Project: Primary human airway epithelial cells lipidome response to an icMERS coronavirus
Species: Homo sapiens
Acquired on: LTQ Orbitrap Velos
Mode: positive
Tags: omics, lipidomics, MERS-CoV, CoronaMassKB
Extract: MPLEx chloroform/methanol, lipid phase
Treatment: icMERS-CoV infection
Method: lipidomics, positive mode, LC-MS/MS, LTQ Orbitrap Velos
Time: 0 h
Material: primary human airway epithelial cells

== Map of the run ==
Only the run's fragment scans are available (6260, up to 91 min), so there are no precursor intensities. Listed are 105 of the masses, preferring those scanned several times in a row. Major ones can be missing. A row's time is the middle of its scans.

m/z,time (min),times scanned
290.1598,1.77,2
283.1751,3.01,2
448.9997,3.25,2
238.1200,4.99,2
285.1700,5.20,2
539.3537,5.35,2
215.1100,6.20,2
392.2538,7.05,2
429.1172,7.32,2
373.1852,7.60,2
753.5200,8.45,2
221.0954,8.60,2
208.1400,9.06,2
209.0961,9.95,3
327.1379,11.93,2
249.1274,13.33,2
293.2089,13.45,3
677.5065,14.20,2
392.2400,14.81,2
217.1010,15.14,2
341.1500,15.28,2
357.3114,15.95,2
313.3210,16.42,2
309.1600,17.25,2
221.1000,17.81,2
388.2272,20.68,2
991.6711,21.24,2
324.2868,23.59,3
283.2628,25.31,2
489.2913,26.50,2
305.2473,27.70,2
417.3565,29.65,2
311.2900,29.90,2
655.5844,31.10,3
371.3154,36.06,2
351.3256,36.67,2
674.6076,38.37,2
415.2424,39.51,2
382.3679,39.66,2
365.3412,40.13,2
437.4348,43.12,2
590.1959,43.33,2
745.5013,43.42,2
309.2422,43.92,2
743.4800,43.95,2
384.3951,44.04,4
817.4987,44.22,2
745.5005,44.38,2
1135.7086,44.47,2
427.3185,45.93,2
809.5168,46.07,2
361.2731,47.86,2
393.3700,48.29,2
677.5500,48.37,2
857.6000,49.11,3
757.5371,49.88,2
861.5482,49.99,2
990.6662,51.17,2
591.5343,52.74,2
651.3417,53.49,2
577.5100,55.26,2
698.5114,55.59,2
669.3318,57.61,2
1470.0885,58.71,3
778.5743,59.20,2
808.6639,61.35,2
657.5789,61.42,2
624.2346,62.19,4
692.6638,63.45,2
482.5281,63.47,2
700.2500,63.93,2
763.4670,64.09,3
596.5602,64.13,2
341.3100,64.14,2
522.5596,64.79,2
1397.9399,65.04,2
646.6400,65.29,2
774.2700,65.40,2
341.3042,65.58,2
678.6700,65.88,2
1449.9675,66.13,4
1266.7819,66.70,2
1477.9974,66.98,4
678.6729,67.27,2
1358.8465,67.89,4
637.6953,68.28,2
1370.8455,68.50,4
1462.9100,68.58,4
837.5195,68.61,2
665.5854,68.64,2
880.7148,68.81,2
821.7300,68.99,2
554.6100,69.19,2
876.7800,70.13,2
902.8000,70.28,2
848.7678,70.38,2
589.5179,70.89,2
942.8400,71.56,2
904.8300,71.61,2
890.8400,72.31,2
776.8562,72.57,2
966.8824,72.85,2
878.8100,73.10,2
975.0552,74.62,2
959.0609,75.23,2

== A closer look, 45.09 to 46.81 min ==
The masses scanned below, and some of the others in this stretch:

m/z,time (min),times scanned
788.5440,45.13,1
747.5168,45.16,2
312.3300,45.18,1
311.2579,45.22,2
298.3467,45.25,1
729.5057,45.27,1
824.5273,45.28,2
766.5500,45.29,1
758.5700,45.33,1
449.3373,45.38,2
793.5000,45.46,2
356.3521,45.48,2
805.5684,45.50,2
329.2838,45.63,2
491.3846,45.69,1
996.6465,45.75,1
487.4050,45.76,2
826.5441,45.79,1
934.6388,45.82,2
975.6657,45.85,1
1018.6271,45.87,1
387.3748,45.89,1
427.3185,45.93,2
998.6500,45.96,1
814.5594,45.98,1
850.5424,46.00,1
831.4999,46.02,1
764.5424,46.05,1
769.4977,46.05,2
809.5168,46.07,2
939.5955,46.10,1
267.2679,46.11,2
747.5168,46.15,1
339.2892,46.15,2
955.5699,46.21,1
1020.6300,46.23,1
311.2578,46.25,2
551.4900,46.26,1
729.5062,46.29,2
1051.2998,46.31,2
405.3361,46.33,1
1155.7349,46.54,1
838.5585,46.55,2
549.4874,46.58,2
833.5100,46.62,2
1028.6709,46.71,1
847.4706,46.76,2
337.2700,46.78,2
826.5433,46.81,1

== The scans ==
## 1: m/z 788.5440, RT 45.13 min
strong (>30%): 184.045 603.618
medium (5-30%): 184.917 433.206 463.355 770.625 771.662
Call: Ion formula probably C42H79NO10P+. Some main peaks are unassigned, so the spectrum may be mixed.

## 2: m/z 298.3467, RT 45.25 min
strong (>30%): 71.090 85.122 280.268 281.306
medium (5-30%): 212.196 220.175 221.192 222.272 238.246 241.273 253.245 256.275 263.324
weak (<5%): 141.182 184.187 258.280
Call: Ion formula probably C20H44N+. Some main peaks are unassigned, so the spectrum may be mixed.

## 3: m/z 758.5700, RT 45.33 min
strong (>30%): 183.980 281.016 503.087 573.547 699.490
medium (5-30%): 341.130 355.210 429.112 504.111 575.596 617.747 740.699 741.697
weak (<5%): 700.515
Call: Ion formula probably C42H81NO8P+.
Annotated peaks: 573.547 = C35H73O5+ | 699.490 = C39H72O8P+ (loss of C3H9N)

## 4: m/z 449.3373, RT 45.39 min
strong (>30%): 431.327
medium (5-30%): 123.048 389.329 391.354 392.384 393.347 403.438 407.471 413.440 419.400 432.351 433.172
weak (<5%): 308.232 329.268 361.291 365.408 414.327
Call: The ion is C26H45N2O4+.
Annotated peaks: 329.268 = C19H37O4+ | 393.347 = C24H45N2O2+ (loss of C2O2) | 431.327 = C26H43N2O3+ (loss of H2O)

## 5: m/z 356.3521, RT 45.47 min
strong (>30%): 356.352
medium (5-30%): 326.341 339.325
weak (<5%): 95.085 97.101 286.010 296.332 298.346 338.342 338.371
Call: Ion C22H46NO2+, likely [M+H]+ of C22H45NO2; structure open.
Annotated peaks: 95.085 = C7H11+ | 97.101 = C7H13+ | 296.332 = C20H42N+ (loss of C2H4O2) | 298.346 = C20H44N+ (loss of C2H2O2) | 326.341 = C21H44NO+ (loss of CH2O) | 338.342 = C22H44NO+ (loss of H2O) | 339.325 = C22H43O2+ (loss of NH3) | 356.352 = C22H46NO2+ precursor

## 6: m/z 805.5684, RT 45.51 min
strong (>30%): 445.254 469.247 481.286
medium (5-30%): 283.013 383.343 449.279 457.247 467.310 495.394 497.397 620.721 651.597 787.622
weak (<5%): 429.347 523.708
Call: Ion formula probably C42H82N2O10P+.

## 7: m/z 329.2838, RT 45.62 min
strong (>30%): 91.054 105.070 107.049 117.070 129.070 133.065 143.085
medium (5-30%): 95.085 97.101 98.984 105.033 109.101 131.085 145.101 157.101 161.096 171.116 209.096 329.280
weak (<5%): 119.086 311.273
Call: The ion is C23H37O+.
Annotated peaks: 91.054 = C7H7+ | 95.085 = C7H11+ | 97.101 = C7H13+ | 105.033 = C7H5O+ | 105.070 = C8H9+ | 107.049 = C7H7O+ | 109.101 = C8H13+ | 117.070 = C9H9+ | 119.086 = C9H11+ | 129.070 = C10H9+ | 131.085 = C10H11+ | 133.065 = C9H9O+ | 143.085 = C11H11+ | 145.101 = C11H13+ | 157.101 = C12H13+ | 161.096 = C11H13O+ | 171.116 = C13H15+ | 311.273 = C23H35+ (loss of H2O) | 329.280 = C23H37O+ precursor

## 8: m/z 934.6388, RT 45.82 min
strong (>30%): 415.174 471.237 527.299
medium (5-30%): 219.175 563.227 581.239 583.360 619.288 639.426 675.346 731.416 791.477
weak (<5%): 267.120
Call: Tentatively CC(C)(C)c1cc(CCC(=O)OCC(CO)(COC(=O)CCc2cc(C(C)(C)C)c(O)c(C(C)(C)C)c2)COC(=O)CCc2cc(C(C)(C)C)c(O)c(C(C)(C)C)c2)cc(C(C)(C)C)c1O (C56H84O10, [M+NH4]+).
Chance of each structure for C56H84O10 [M+NH4]+: CC(C)(C)c1cc(CCC(=O)OCC(CO)(COC(=O)CCc2cc(C(C)(C)C)c(O)c(C(C)(C)C)c2)COC(=O)CCc2cc(C(C)(C)C)c(O)c(C(C)(C)C)c2)cc(C(C)(C)C)c1O: 0.69 | none of these: 0.31
Annotated peaks: 219.175 = C15H23O+ | 415.174 = C23H27O7+ | 471.237 = C27H35O7+ | 527.299 = C31H43O7+ | 581.239 = C32H37O10+ | 583.360 = C35H51O7+ | 639.426 = C39H59O7+ | 791.477 = C47H67O10+

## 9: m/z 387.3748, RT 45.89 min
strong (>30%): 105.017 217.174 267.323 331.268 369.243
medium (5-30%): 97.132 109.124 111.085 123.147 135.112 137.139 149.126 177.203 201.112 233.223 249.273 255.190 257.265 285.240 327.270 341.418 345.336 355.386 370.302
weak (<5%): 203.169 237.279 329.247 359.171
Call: By mass alone: 135.112 C5H15N2O2+, 105.017 C3H5O4+. Formula: undetermined. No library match.

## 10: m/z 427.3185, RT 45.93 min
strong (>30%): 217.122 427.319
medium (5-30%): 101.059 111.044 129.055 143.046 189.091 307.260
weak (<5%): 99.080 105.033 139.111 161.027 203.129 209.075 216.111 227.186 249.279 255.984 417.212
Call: Ion formula probably C26H44NaO3+.
Chance of each structure for C26H44O3 [M+Na]+: 1-(4-hydroxyphenyl)ethyl octadecanoate, CCCCCCCCCCCCCCCCCC(=O)OC(C)c1ccc(O)cc1: 0.24 | none of these: 0.76
Annotated peaks: 99.080 = C6H11O+ | 101.059 = C5H9O2+ | 105.033 = C7H5O+ | 111.044 = C6H7O2+ | 129.055 = C6H9O3+ | 139.111 = C9H15O+ | 143.046 = C8H8NaO+ | 189.091 = C12H13O2+ | 217.122 = C14H17O2+ | 307.260 = C18H36NaO2+ | 427.319 = C26H44NaO3+ precursor

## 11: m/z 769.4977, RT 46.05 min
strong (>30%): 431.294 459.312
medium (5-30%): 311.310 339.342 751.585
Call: Ion formula probably C40H75NaO10P+. Another ion of the same compound would help confirm this.

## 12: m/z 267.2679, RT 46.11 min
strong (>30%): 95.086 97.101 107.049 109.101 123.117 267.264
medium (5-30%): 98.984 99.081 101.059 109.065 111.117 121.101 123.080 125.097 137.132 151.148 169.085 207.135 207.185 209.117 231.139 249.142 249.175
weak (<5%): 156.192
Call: Tentative formulas, best first: C18H35O+ 0.70. Assuming C18H35O+: assigned ions: 151.148 C11H19+, 137.132 C10H17+, 123.117 C9H15+, 121.101 C9H13+, 111.117 C8H15+, 109.101 C8H13+, 99.081 C6H11O+, 97.101 C7H13+, 95.086 C7H11+. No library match.

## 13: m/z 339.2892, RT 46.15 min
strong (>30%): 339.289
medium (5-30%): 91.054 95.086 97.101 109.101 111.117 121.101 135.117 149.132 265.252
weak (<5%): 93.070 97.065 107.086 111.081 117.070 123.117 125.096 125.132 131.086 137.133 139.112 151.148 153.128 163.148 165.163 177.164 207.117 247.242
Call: The ion is C21H39O3+.
Annotated peaks: 91.054 = C7H7+ | 93.070 = C7H9+ | 95.086 = C7H11+ | 97.065 = C6H9O+ | 97.101 = C7H13+ | 107.086 = C8H11+ | 109.101 = C8H13+ | 111.081 = C7H11O+ | 111.117 = C8H15+ | 117.070 = C9H9+ | 121.101 = C9H13+ | 123.117 = C9H15+ | 125.096 = C8H13O+ | 125.132 = C9H17+ | 131.086 = C10H11+ | 135.117 = C10H15+ | 137.133 = C10H17+ | 139.112 = C9H15O+ | 149.132 = C11H17+ | 151.148 = C11H19+ | 153.128 = C10H17O+ | 163.148 = C12H19+ | 165.163 = C12H21+ | 177.164 = C13H21+ | 247.242 = C18H31+ (loss of C3H8O3) | 265.252 = C18H33O+ (loss of C3H6O2) | 339.289 = C21H39O3+ precursor

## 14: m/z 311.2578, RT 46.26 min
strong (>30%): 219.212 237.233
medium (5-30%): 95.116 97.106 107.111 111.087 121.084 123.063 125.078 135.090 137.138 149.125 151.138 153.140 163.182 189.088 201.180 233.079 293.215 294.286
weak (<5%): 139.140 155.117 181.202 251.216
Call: Ion formula probably C19H35O3+. Some main peaks are unassigned, so the spectrum may be mixed.

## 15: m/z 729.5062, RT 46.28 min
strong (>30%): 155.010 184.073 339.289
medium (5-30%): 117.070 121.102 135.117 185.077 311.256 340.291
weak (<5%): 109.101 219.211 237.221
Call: By mass alone: 135.117 C10H15+, 121.102 C9H13+, 117.070 C9H9+. Formula: undetermined. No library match.

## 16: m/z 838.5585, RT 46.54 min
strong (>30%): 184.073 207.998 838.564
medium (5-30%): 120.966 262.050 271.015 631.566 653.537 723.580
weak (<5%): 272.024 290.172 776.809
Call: A weak lead: PS 40:5, C46H80NO10P, [M+H]+. This scan alone may not settle the call.
Annotated peaks: 184.073 = C5H15NO4P+ | 271.015 = C14H8O4P+ | 631.566 = C41H75O4+ | 838.564 = C46H81NO10P+ precursor

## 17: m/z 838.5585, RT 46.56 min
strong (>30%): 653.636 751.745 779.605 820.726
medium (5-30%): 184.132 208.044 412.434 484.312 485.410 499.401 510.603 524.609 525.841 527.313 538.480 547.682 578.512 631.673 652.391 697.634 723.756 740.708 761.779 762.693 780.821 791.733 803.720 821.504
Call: Ion formula probably C46H81NO10P+. This scan alone may not settle the call. Some main peaks are unassigned, so the spectrum may be mixed.

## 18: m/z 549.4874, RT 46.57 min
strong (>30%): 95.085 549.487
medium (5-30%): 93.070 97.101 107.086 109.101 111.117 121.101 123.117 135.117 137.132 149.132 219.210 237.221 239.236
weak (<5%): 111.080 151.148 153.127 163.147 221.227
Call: Ion C35H65O4+, likely [M+H-H2O]+ of C35H66O5; structure open. Likely class: Glycerolipids.
Annotated peaks: 93.070 = C7H9+ | 95.085 = C7H11+ | 97.101 = C7H13+ | 107.086 = C8H11+ | 109.101 = C8H13+ | 111.080 = C7H11O+ | 111.117 = C8H15+ | 121.101 = C9H13+ | 123.117 = C9H15+ | 135.117 = C10H15+ | 137.132 = C10H17+ | 149.132 = C11H17+ | 151.148 = C11H19+ | 153.127 = C10H17O+ | 163.147 = C12H19+ | 219.210 = C16H27+ | 221.227 = C16H29+ | 237.221 = C16H29O+ | 239.236 = C16H31O+ | 549.487 = C35H65O4+ precursor

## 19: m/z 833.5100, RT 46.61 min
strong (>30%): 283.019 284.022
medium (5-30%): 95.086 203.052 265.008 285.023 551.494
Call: Ion formula probably C41H79NaO13P+. Likely class: Glycerophospholipids.
Annotated peaks: 95.086 = C7H11+ | 203.052 = C6H12NaO6+ | 265.008 = C6H11NaO8P+ | 283.019 = C6H13NaO9P+

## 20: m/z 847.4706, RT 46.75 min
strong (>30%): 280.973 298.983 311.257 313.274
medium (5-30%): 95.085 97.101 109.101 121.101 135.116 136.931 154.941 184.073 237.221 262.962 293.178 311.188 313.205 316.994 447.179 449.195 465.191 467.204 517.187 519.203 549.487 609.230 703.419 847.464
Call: By mass alone: 135.116 C10H15+, 121.101 C9H13+, 109.101 C8H13+, 97.101 C7H13+, 95.085 C7H11+. Formula: undetermined. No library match.

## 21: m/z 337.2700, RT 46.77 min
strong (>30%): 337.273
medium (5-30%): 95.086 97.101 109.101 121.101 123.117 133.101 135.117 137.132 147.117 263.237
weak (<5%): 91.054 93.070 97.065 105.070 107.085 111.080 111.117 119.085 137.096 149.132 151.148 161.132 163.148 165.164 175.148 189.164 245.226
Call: By mass alone: 137.132 C10H17+, 135.117 C10H15+, 133.101 C10H13+, 123.117 C9H15+, 121.101 C9H13+, 119.085 C9H11+, 111.117 C8H15+, 109.101 C8H13+, 107.085 C8H11+, 105.070 C8H9+, 97.101 C7H13+, 95.086 C7H11+, 93.070 C7H9+, 91.054 C7H7+. Formula: undetermined. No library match.

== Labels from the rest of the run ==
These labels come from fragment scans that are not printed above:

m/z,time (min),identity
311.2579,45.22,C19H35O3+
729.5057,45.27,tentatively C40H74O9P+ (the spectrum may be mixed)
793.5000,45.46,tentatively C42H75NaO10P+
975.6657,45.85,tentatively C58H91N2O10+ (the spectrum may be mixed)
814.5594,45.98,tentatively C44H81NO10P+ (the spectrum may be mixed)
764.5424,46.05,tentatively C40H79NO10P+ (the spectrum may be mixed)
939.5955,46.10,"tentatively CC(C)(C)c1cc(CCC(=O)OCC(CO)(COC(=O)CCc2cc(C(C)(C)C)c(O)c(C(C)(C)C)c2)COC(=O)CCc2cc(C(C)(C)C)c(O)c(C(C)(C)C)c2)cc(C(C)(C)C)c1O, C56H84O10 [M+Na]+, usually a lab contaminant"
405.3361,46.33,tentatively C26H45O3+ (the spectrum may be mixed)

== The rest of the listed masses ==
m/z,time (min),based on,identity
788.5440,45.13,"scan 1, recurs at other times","tentatively C42H79NO10P+ (the spectrum may be mixed) (perhaps background, or a peak's tail)"
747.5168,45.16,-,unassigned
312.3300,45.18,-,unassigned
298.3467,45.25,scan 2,tentatively C20H44N+ (the spectrum may be mixed)
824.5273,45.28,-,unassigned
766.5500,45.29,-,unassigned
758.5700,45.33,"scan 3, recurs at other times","tentatively C42H81NO8P+ (perhaps background, or a peak's tail)"
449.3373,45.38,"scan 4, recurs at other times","C26H45N2O4+ (perhaps background, or a peak's tail)"
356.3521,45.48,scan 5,probably C22H45NO2 [M+H]+
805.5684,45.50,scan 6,tentatively C42H82N2O10P+
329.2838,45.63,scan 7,C23H37O+
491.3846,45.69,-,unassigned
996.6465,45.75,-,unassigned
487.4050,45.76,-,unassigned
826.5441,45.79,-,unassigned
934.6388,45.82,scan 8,"tentatively CC(C)(C)c1cc(CCC(=O)OCC(CO)(COC(=O)CCc2cc(C(C)(C)C)c(O)c(C(C)(C)C)c2)COC(=O)CCc2cc(C(C)(C)C)c(O)c(C(C)(C)C)c2)cc(C(C)(C)C)c1O, C56H84O10 [M+NH4]+, usually a lab contaminant"
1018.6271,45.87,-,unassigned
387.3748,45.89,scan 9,unassigned
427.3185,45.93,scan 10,tentatively C26H44NaO3+
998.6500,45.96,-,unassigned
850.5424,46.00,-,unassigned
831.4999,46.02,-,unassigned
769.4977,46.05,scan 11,tentatively C40H75NaO10P+
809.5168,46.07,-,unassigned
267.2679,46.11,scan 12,unassigned
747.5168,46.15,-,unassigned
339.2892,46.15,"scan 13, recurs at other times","C21H39O3+ (perhaps background, or a peak's tail)"
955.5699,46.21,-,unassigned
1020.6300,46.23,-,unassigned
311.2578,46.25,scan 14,tentatively C19H35O3+ (the spectrum may be mixed)
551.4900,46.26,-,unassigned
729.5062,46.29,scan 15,unassigned
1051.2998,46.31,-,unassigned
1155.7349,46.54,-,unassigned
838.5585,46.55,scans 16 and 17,"tentatively PS 40:5, C46H80NO10P [M+H]+"
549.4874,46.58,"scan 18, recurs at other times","probably C35H66O5 [M+H-H2O]+ (perhaps background, or a peak's tail)"
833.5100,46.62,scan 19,tentatively C41H79NaO13P+
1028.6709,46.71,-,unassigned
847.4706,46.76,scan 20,unassigned
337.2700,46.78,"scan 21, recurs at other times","unassigned (perhaps background, or a peak's tail)"
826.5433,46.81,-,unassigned